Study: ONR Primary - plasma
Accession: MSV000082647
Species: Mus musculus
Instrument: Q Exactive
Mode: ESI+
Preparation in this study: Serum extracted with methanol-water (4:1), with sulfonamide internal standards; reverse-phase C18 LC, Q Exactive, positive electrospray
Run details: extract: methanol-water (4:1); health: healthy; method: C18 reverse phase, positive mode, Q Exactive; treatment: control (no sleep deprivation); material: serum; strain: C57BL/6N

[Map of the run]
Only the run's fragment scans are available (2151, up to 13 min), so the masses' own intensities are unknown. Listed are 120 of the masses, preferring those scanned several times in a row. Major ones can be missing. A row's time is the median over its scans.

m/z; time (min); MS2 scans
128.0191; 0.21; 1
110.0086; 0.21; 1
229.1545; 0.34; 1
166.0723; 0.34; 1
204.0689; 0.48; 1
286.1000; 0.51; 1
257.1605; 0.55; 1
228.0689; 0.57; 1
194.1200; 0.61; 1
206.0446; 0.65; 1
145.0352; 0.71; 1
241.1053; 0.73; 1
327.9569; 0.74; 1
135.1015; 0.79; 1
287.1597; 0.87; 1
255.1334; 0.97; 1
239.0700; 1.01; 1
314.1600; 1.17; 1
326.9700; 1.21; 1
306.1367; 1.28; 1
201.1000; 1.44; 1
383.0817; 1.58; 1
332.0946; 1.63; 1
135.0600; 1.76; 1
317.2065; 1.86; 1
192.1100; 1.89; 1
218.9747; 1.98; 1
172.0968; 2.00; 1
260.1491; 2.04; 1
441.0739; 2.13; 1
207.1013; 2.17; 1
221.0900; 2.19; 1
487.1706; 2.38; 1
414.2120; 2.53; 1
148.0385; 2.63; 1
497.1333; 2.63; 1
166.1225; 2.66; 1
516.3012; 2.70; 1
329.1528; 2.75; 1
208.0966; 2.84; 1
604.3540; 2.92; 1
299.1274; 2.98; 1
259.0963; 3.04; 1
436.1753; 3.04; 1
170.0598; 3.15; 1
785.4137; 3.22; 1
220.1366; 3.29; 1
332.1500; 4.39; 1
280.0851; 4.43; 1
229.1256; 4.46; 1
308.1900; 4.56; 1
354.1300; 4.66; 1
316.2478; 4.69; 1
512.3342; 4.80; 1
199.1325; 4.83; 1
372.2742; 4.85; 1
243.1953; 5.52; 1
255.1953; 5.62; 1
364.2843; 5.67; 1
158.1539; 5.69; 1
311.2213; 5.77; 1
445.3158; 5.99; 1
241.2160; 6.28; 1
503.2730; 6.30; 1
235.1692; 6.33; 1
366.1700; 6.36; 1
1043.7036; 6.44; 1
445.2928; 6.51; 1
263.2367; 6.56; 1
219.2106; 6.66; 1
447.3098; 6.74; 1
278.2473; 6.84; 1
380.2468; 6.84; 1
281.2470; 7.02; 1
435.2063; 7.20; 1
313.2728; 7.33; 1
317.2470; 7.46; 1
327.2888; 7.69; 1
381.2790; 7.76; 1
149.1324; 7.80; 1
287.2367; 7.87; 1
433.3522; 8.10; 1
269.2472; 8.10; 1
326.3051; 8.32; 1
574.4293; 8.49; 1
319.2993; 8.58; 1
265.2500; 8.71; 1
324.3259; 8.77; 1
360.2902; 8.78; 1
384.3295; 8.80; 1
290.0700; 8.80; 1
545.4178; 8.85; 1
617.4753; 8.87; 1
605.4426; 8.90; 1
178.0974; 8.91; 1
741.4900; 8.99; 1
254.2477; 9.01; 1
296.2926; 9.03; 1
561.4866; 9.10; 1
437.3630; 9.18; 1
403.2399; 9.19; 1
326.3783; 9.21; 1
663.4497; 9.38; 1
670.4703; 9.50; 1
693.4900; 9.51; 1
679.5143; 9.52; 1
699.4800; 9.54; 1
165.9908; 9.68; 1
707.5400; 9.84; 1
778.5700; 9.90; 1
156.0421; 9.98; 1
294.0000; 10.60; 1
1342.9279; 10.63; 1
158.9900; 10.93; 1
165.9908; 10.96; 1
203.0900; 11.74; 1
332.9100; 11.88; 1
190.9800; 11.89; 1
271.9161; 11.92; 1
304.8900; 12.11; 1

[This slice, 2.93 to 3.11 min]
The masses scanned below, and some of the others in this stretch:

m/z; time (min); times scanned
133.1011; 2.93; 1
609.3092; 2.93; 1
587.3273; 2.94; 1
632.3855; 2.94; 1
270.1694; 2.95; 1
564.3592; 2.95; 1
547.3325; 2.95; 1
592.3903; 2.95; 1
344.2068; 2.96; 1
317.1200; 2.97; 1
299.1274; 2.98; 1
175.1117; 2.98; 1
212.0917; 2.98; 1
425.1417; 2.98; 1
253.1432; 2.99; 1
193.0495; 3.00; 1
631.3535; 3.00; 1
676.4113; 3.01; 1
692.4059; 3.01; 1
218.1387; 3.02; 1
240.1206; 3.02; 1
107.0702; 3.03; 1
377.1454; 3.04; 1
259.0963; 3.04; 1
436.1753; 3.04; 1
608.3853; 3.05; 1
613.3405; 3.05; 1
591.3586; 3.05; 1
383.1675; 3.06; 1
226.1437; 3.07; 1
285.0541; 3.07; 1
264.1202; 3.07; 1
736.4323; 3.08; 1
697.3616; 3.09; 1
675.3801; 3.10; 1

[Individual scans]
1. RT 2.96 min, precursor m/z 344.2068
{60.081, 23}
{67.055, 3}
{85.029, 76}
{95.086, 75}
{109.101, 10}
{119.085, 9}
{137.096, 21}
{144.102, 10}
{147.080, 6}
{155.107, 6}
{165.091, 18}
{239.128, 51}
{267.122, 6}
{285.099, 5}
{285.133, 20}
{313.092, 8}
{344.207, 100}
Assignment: acylcarnitine; CAR 10:2;O2; C17H29NO6; [M+H]+.
Assigned peaks: 60.081: C3H10N+; 67.055: C5H7+; 85.029: C4H5O2+; 95.086: C7H11+; 109.101: C8H13+; 119.085: C9H11+; 137.096: C9H13O+; 144.102: C7H14NO2+; 147.080: C10H11O+; 155.107: C9H15O2+ (C8H15NO4 lost); 165.091: C10H13O2+ (C7H17NO4 lost); 239.128: C13H19O4+ (C4H11NO2 lost); 267.122: C14H19O5+; 285.133: C14H21O6+ (C3H9N lost); 344.207: C17H30NO6+ (precursor)

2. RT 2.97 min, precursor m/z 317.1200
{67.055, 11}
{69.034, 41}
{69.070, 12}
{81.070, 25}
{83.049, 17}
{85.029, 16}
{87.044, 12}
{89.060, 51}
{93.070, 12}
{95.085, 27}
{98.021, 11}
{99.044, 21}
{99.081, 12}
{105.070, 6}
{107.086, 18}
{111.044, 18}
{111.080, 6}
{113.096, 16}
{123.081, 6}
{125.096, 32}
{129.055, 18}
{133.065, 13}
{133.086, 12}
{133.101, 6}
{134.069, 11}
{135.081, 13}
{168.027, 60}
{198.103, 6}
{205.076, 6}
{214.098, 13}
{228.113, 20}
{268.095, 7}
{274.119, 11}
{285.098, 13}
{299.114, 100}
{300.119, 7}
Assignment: Small ions: 135.081 C9H11O+, 133.101 C10H13+, 133.086 C6H13O3+, 129.055 C6H9O3+, 125.096 C8H13O+, 123.081 C8H11O+, 113.096 C7H13O+, 111.080 C7H11O+, 111.044 C6H7O2+, 107.086 C8H11+, 105.070 C8H9+, 99.081 C6H11O+, 99.044 C5H7O2+, 95.085 C7H11+, 93.070 C7H9+, 89.060 C4H9O2+, 87.044 C4H7O2+, 85.029 C4H5O2+, 83.049 C5H7O+, 81.070 C6H9+, 69.070 C5H9+, 69.034 C4H5O+, 67.055 C5H7+. Formula: undetermined. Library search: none.

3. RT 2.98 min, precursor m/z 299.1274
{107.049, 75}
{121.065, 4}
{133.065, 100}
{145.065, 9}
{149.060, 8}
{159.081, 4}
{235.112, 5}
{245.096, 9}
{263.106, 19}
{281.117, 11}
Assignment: Enterolactone, C18H18O4, [M+H]+, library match (level 2). SMILES c1c(O)cccc1CC1COC(=O)C1Cc1cccc(O)c1 No standard was run, so an isomer is possible.
Assigned peaks: 107.049: C7H7O+ (*Cc1cccc(O)c1); 121.065: C8H9O+ (C10H10O3 lost); 133.065: C9H9O+ (C9H10O3 lost); 145.065: C10H9O+ (C8H10O3 lost); 149.060: C9H9O2+ (C9H10O2 lost); 159.081: C11H11O+ (C7H8O3 lost); 235.112: C17H15O+ (CH2O2 + H2O lost); 245.096: C18H13O+ (3 H2O lost); 263.106: C18H15O2+ (2 H2O lost); 281.117: C18H17O3+ (H2O lost)

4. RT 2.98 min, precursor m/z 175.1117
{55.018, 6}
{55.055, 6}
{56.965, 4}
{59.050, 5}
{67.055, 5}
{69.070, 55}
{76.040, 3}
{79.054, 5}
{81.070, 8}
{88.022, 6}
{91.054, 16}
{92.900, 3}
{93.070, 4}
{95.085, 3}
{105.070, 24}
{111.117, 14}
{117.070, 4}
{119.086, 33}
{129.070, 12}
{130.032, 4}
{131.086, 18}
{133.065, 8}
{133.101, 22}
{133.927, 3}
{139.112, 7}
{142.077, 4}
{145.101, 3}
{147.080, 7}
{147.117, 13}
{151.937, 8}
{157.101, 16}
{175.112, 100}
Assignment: The ion is C12H15O+.
Assigned peaks: 55.018: C3H3O+ (C9H12 lost); 55.055: C4H7+ (C8H8O lost); 59.050: C3H7O+ (C9H8 lost); 67.055: C5H7+ (C7H8O lost); 69.070: C5H9+ (C7H6O lost); 79.054: C6H7+ (C6H8O lost); 81.070: C6H9+ (C6H6O lost); 91.054: C7H7+ (C5H8O lost); 93.070: C7H9+ (C5H6O lost); 95.085: C7H11+ (C5H4O lost); 105.070: C8H9+ (C4H6O lost); 117.070: C9H9+ (C3H6O lost); 119.086: C9H11+ (C3H4O lost); 129.070: C10H9+ (C2H6O lost); 131.086: C10H11+ (C2H4O lost); 133.065: C9H9O+ (C3H6 lost); 133.101: C10H13+ (C2H2O lost); 145.101: C11H13+ (CH2O lost); 147.080: C10H11O+ (C2H4 lost); 147.117: C11H15+ (CO lost); 157.101: C12H13+ (H2O lost); 175.112: C12H15O+ (precursor)

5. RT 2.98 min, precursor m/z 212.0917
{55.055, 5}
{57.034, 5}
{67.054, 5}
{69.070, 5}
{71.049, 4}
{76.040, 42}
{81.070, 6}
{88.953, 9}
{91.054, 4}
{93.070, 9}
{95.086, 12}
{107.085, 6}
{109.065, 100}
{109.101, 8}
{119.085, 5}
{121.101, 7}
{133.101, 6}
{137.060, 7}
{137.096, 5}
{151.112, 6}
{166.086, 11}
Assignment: Likely formula C10H13NO4 ([M+H]+, ion C10H14NO4+).
Assigned peaks: 55.055: C4H7+ (C6H7NO4 lost); 57.034: C3H5O+ (C7H9NO3 lost); 67.054: C5H7+ (C5H7NO4 lost); 69.070: C5H9+ (C5H5NO4 lost); 71.049: C4H7O+ (C6H7NO3 lost); 76.040: C2H6NO2+ (C8H8O2 lost); 81.070: C6H9+ (C4H5NO4 lost); 91.054: C7H7+ (C3H7NO4 lost); 93.070: C7H9+ (C3H5NO4 lost); 95.086: C7H11+ (C3H3NO4 lost); 107.085: C8H11+ (C2H3NO4 lost); 109.065: C7H9O+ (C3H5NO3 lost); 109.101: C8H13+ (C2HNO4 lost); 119.085: C9H11+ (CH3NO4 lost); 121.101: C9H13+ (CHNO4 lost); 137.060: C8H9O2+ (C2H5NO2 lost); 137.096: C9H13O+ (CHNO3 lost); 166.086: C9H12NO2+ (CH2O2 lost)

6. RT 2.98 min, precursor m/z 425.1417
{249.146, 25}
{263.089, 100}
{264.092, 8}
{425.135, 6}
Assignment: Ion formula probably C18H26NaO10+.
Assigned peaks: 249.146: C13H22NaO3+ (C5H4O7 lost); 263.089: C12H16NaO5+ (C6H10O5 lost)

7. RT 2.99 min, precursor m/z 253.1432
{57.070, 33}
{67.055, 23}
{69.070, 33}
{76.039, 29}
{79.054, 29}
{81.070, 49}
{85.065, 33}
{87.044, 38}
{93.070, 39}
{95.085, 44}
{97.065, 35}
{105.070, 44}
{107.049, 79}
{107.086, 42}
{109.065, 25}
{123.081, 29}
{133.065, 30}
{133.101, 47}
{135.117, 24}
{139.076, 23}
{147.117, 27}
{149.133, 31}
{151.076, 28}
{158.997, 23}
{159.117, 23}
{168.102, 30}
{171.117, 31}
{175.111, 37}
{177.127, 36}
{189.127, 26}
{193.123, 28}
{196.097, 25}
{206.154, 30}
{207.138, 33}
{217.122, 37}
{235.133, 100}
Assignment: Likely formula C14H20O4 ([M+H]+, ion C14H21O4+).
Structure candidates for C14H20O4 [M+H]+, most likely first: Frequentin, CCCC=CC=CC1CC(=O)C(O)C(O)C1C=O: 9%; CC(C)=CCCC1=CCC(C(=O)O)C(C(=O)O)C1: 6%; not listed: 85%
Assigned peaks: 57.070: C4H9+ (C10H12O4 lost); 67.055: C5H7+ (C9H14O4 lost); 69.070: C5H9+ (C9H12O4 lost); 79.054: C6H7+ (C8H14O4 lost); 81.070: C6H9+ (C8H12O4 lost); 85.065: C5H9O+ (C9H12O3 lost); 87.044: C4H7O2+ (C10H14O2 lost); 93.070: C7H9+ (C7H12O4 lost); 95.085: C7H11+ (C7H10O4 lost); 97.065: C6H9O+ (C8H12O3 lost); 105.070: C8H9+ (C6H12O4 lost); 107.049: C7H7O+ (C7H14O3 lost); 107.086: C8H11+ (C6H10O4 lost); 109.065: C7H9O+ (C7H12O3 lost); 123.081: C8H11O+ (C6H10O3 lost); 133.065: C9H9O+ (C5H12O3 lost); 133.101: C10H13+ (C4H8O4 lost); 135.117: C10H15+ (C4H6O4 lost); 139.076: C8H11O2+ (C6H10O2 lost); 147.117: C11H15+ (C3H6O4 lost); 149.133: C11H17+ (C3H4O4 lost); 151.076: C9H11O2+ (C5H10O2 lost); 159.117: C12H15+ (C2H6O4 lost); 171.117: C13H15+; 175.111: C12H15O+ (C2H6O3 lost); 177.127: C12H17O+ (C2H4O3 lost); 189.127: C13H17O+ (CH2O2 + H2O lost); 193.123: C12H17O2+ (C2H4O2 lost); 207.138: C13H19O2+ (CH2O2 lost); 217.122: C14H17O2+ (2 H2O lost); 235.133: C14H19O3+ (H2O lost)

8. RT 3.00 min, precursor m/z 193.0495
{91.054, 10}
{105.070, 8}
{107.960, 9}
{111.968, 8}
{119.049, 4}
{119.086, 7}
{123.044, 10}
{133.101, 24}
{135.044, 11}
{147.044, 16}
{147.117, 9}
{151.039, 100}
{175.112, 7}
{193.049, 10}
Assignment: Likely formula C10H8O4 ([M+H]+, ion C10H9O4+).
Assigned peaks: 91.054: C7H7+ (C3H2O4 lost); 105.070: C8H9+ (C2O4 lost); 119.049: C8H7O+ (C2H2O3 lost); 123.044: C7H7O2+ (C3H2O2 lost); 135.044: C8H7O2+ (C2H2O2 lost); 147.044: C9H7O2+ (CH2O2 lost); 151.039: C8H7O3+ (C2H2O lost); 193.049: C10H9O4+ (precursor)

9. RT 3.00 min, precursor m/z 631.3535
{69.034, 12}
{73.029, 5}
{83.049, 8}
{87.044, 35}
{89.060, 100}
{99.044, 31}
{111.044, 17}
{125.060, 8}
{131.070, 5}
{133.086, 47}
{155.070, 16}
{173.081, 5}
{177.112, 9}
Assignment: The ion is C28H55O15+.
Assigned peaks: 69.034: C4H5O+; 73.029: C3H5O2+; 83.049: C5H7O+; 87.044: C4H7O2+; 89.060: C4H9O2+; 99.044: C5H7O2+; 111.044: C6H7O2+; 125.060: C7H9O2+; 131.070: C6H11O3+; 133.086: C6H13O3+; 155.070: C8H11O3+; 173.081: C8H13O4+; 177.112: C8H17O4+

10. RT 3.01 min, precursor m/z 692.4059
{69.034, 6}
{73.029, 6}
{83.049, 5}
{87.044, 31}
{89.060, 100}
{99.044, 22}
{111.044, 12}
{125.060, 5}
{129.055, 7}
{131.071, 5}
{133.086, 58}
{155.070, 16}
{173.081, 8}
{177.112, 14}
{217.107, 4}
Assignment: Likely formula C30H58O16 ([M+NH4]+, ion C30H62NO16+).
Assigned peaks: 69.034: C4H5O+; 73.029: C3H5O2+; 83.049: C5H7O+; 87.044: C4H7O2+; 89.060: C4H9O2+; 99.044: C5H7O2+; 111.044: C6H7O2+; 125.060: C7H9O2+; 129.055: C6H9O3+; 131.071: C6H11O3+; 133.086: C6H13O3+; 155.070: C8H11O3+; 173.081: C8H13O4+; 177.112: C8H17O4+; 217.107: C10H17O5+

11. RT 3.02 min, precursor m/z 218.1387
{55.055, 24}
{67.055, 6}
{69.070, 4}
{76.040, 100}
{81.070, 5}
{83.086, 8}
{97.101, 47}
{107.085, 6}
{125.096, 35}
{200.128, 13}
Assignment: The ion is C10H20NO4+.
Assigned peaks: 55.055: C4H7+ (C6H13NO4 lost); 67.055: C5H7+ (C5H13NO4 lost); 69.070: C5H9+ (C5H11NO4 lost); 76.040: C2H6NO2+ (C8H14O2 lost); 81.070: C6H9+ (C4H11NO4 lost); 83.086: C6H11+ (C4H9NO4 lost); 97.101: C7H13+ (C3H7NO4 lost); 107.085: C8H11+; 125.096: C8H13O+ (C2H7NO3 lost); 200.128: C10H18NO3+ (H2O lost)

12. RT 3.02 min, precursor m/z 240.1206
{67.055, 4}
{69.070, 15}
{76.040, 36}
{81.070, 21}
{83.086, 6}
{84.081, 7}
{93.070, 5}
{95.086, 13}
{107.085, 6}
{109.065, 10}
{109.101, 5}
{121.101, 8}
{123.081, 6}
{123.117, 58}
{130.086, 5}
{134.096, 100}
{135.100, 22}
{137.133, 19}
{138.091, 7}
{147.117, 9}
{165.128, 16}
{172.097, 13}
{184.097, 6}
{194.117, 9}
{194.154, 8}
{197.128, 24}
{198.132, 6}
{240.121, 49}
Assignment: Likely formula C10H19NO4 ([M+Na]+, ion C10H19NNaO4+). This ion alone may not settle the call.
Assigned peaks: 67.055: C5H7+ (C5H12NNaO4 lost); 69.070: C5H9+ (C5H10NNaO4 lost); 76.040: C2H6NO2+ (C8H13NaO2 lost); 81.070: C6H9+ (C4H10NNaO4 lost); 83.086: C6H11+ (C4H8NNaO4 lost); 84.081: C5H10N+ (C5H9NaO4 lost); 93.070: C7H9+; 95.086: C7H11+ (C3H8NNaO4 lost); 107.085: C8H11+; 109.065: C7H9O+; 109.101: C8H13+ (C2H6NNaO4 lost); 121.101: C9H13+; 123.081: C8H11O+; 123.117: C9H15+ (CH4NNaO4 lost); 130.086: C6H12NO2+ (C4H7NaO2 lost); 134.096: C9H12N+; 138.091: C8H12NO+; 172.097: C8H14NO3+ (C2H5NaO lost); 184.097: C9H14NO3+; 240.121: C10H19NNaO4+ (precursor)

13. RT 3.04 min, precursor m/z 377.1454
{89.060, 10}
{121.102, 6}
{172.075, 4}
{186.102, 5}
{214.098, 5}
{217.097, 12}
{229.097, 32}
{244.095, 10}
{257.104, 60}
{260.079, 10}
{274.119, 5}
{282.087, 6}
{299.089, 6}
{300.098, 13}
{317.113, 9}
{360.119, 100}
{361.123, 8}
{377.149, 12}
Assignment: [M+H]+ of C17H20N4O6, probably Riboflavin, Cc1cc2nc3c(=O)[nH]c(=O)nc-3n(CC(O)C(O)C(O)CO)c2cc1C. Likely class: Pteridines and derivatives.
Structure candidates for C17H20N4O6 [M+H]+, most likely first: Riboflavin, Cc1cc2nc3c(=O)[nH]c(=O)nc-3n(CC(O)C(O)C(O)CO)c2cc1C: 82%; not listed: 18%
Assigned peaks: 89.060: C4H9O2+; 121.102: C9H13+; 172.075: C11H10NO+; 186.102: C11H12N3+ (C6H9NO6 lost); 214.098: C12H12N3O+ (C5H9NO5 lost); 217.097: C12H13N2O2+ (C5H8N2O4 lost); 229.097: C13H13N2O2+ (C4H8N2O4 lost); 257.104: C13H13N4O2+ (*Cn1c2nc(=O)[nH]c(=O)c-2nc2cc(C)c(C)cc21); 260.079: C13H12N2O4+•; 274.119: C14H16N3O3+ (C3H5NO3 lost); 282.087: C15H12N3O3+; 300.098: C15H14N3O4+ (C2H7NO2 lost); 317.113: C16H17N2O5+ (CH4N2O lost); 360.119: C17H18N3O6+ (NH3 lost); 377.149: C17H21N4O6+ (precursor)

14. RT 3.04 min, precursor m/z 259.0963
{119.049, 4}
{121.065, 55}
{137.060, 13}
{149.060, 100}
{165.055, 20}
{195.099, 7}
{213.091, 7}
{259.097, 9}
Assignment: The ion is C15H15O4+.
Assigned peaks: 119.049: C8H7O+ (C7H8O3 lost); 121.065: C8H9O+ (C7H6O3 lost); 137.060: C8H9O2+ (C7H6O2 lost); 149.060: C9H9O2+ (C6H6O2 lost); 165.055: C9H9O3+ (C6H6O lost); 213.091: C14H13O2+ (CH2O2 lost); 259.097: C15H15O4+ (precursor)

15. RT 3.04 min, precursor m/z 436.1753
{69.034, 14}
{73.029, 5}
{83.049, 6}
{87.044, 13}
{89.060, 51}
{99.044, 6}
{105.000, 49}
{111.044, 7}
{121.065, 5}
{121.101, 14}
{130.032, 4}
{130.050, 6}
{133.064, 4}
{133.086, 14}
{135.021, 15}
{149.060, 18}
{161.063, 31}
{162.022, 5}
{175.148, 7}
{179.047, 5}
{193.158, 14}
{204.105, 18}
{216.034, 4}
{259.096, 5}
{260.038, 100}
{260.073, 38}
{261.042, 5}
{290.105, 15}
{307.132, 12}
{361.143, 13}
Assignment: Likely formula C17H29N3O8S ([M+H]+, ion C17H30N3O8S+). This scan alone may not settle the call.
Structure candidates for C17H29N3O8S [M+H]+, most likely first: CCCCOC(=O)CCSCC(NC(=O)CCC(N)C(=O)O)C(=O)NCC(=O)O (in silico): 17%; not listed: 83%
Assigned peaks: 69.034: C4H5O+; 73.029: C3H5O2+; 83.049: C5H7O+; 87.044: C4H7O2+; 89.060: C4H9O2+; 99.044: C5H7O2+; 105.000: C3H5O2S+; 111.044: C6H7O2+; 121.065: C8H9O+; 121.101: C9H13+; 130.032: C5H8NOS+; 130.050: C5H8NO3+; 133.064: C9H9O+; 133.086: C6H13O3+; 149.060: C9H9O2+; 161.063: C7H13O2S+; 162.022: C5H8NO3S+; 175.148: C13H19+; 193.158: C13H21O+; 204.105: C9H18NO2S+; 290.105: C12H20NO5S+ (C5H10N2O3 lost); 307.132: C12H23N2O5S+ (C5H7NO3 lost); 361.143: C15H25N2O6S+ (C2H5NO2 lost)

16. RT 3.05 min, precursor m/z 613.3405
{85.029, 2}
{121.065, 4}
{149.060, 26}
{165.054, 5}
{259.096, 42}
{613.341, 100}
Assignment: HO-PEG13-OH, OCCOCCOCCOCCOCCOCCOCCOCCOCCOCCOCCOCCOCCO; C26H54O14, [M+Na]+. No standard was run. This ion alone may not settle the call.
Assigned peaks: 85.029: C4H5O2+; 121.065: C8H9O+; 149.060: C9H9O2+; 165.054: C9H9O3+; 259.096: C15H15O4+; 613.341: C26H54NaO14+ (precursor)

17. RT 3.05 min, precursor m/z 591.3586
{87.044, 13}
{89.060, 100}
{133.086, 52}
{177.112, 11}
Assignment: Appears at about the same time as scan 16, and together they fit one molecule, C26H54O14, as [M+Na]+ there and [M+H]+ here. HO-PEG13-OH, C26H54O14, [M+H]+, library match (level 2). SMILES OCCOCCOCCOCCOCCOCCOCCOCCOCCOCCOCCOCCOCCO.
Assigned peaks: 87.044: C4H7O2+; 89.060: C4H9O2+ (*CCOCCO); 133.086: C6H13O3+ (*CCOCCOCCO); 177.112: C8H17O4+ (*CCOCCOCCOCCO)

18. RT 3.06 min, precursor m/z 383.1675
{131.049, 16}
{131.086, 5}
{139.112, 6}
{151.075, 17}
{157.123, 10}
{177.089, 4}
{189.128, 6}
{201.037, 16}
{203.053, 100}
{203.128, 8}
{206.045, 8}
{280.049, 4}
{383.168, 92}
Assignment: Likely formula C17H28O8 ([M+Na]+, ion C17H28NaO8+).
Assigned peaks: 131.049: C9H7O+; 131.086: C10H11+; 139.112: C9H15O+; 151.075: C9H11O2+; 157.123: C9H17O2+; 177.089: C9H14NaO2+; 189.128: C13H17O+; 201.037: C6H10NaO6+ (C11H18O2 lost); 203.053: C6H12NaO6+ (C11H16O2 lost); 203.128: C10H19O4+ (C7H9NaO4 lost); 383.168: C17H28NaO8+ (precursor)

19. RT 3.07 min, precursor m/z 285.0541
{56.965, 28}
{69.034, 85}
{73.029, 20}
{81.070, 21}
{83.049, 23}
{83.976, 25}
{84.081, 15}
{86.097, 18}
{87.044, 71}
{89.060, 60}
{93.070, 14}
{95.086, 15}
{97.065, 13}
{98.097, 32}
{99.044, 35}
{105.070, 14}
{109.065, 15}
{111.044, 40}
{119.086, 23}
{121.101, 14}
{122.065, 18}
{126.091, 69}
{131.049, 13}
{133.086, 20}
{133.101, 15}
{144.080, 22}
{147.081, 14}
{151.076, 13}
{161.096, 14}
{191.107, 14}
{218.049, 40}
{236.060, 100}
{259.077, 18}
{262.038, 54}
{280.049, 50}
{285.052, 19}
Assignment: Small ions: 151.076 C9H11O2+, 144.080 C10H10N+, 133.101 C10H13+, 126.091 C7H12NO+, 121.101 C9H13+, 119.086 C9H11+, 111.044 C6H7O2+, 109.065 C7H9O+, 105.070 C8H9+, 99.044 C5H7O2+, 97.065 C6H9O+, 95.086 C7H11+, 93.070 C7H9+, 89.060 C4H9O2+, 87.044 C4H7O2+, 84.081 C5H10N+, 83.049 C5H7O+, 81.070 C6H9+, 73.029 C3H5O2+, 69.034 C4H5O+. Formula: undetermined. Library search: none.

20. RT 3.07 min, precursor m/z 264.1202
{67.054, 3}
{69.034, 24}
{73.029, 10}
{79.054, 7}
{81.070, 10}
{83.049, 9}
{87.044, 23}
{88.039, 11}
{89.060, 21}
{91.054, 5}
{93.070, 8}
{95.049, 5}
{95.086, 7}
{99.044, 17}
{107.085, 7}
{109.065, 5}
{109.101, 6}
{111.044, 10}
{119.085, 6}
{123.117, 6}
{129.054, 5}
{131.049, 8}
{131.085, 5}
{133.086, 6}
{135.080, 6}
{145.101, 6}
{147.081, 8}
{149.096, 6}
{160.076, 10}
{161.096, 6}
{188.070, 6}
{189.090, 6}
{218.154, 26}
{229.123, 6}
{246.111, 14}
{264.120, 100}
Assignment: Precursor loses H2O to 246.111. Small ions: 149.096 C10H13O+, 135.080 C9H11O+, 133.086 C6H13O3+, 129.054 C6H9O3+, 123.117 C9H15+, 119.085 C9H11+, 111.044 C6H7O2+, 109.101 C8H13+, 109.065 C7H9O+, 107.085 C8H11+, 99.044 C5H7O2+, 95.086 C7H11+, 95.049 C6H7O+, 93.070 C7H9+, 91.054 C7H7+, 89.060 C4H9O2+, 88.039 C3H6NO2+, 87.044 C4H7O2+, 83.049 C5H7O+, 81.070 C6H9+, 79.054 C6H7+, 73.029 C3H5O2+, 69.034 C4H5O+, 67.054 C5H7+. Formula: undetermined. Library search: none.

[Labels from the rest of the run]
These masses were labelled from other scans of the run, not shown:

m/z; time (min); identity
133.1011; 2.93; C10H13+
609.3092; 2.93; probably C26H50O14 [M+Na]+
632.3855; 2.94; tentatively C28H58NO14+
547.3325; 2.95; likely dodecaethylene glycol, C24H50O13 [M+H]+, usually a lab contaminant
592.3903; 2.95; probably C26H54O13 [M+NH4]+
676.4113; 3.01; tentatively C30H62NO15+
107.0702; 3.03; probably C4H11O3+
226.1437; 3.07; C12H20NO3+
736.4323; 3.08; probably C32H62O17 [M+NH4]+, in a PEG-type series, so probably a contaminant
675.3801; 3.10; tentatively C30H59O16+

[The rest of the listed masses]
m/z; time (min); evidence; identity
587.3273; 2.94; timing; probably [M+H]+ of the molecule that gives 609.3092 (C26H50O14)
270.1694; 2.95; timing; probably [M+NH4]+ of the molecule that gives 253.1432 (C14H20O4)
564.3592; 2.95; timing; probably [M+NH4]+ of the molecule that gives 547.3325 (likely dodecaethylene glycol), usually a lab contaminant
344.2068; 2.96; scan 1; CAR 10:2;O2, C17H29NO6 [M+H]+
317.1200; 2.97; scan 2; unknown
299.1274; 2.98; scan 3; putatively Enterolactone, C18H18O4 [M+H]+
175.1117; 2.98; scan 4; C12H15O+
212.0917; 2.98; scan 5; probably C10H13NO4 [M+H]+
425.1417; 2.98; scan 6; tentatively C18H26NaO10+
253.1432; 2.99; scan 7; probably C14H20O4 [M+H]+
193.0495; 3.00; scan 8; probably C10H8O4 [M+H]+
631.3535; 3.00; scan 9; C28H55O15+
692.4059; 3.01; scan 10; probably C30H58O16 [M+NH4]+, in a PEG-type series, so probably a contaminant
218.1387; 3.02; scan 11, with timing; probably [M+H]+ of the molecule that gives 240.1206 (C10H19NO4)
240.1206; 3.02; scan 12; probably C10H19NO4 [M+Na]+
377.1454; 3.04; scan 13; likely Riboflavin, C17H20N4O6 [M+H]+
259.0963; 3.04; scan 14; C15H15O4+
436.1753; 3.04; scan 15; probably C17H29N3O8S [M+H]+
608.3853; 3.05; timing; probably [M+NH4]+ of the molecule that gives 591.3586 (putatively HO-PEG13-OH), usually a lab contaminant
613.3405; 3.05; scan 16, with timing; probably [M+Na]+ of the molecule that gives 591.3586 (putatively HO-PEG13-OH), usually a lab contaminant
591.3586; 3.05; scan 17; putatively HO-PEG13-OH, C26H54O14 [M+H]+, usually a lab contaminant
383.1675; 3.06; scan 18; probably C17H28O8 [M+Na]+
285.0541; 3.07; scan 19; unknown
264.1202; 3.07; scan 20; unknown
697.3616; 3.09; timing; probably [M+Na]+ of the molecule that gives 692.4059 (C30H58O16), in a PEG-type series, so probably a contaminant

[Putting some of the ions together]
- At 2.93 min, 2 masses probably come from one molecule, C26H50O14: 609.3092 [M+Na]+ and 587.3273 [M+H]+.
- At 2.95 min, 2 masses probably come from one molecule, likely dodecaethylene glycol (C24H50O13), usually a lab contaminant: 547.3325 [M+H]+ and 564.3592 [M+NH4]+.
- At 2.99 min, 2 masses probably come from one molecule, C14H20O4: 253.1432 [M+H]+ and 270.1694 [M+NH4]+.
- At 3.01 min, 2 masses probably come from one molecule, C30H58O16, in a PEG-type series, so probably a contaminant: 692.4059 [M+NH4]+ and 697.3616 [M+Na]+.
- At 3.02 min, 2 masses probably come from one molecule, C10H19NO4: 240.1206 [M+Na]+ and 218.1387 [M+H]+.
- At 3.05 min, 3 masses probably come from one molecule, putatively HO-PEG13-OH (C26H54O14), usually a lab contaminant: 591.3586 [M+H]+, 613.3405 [M+Na]+ and 608.3853 [M+NH4]+.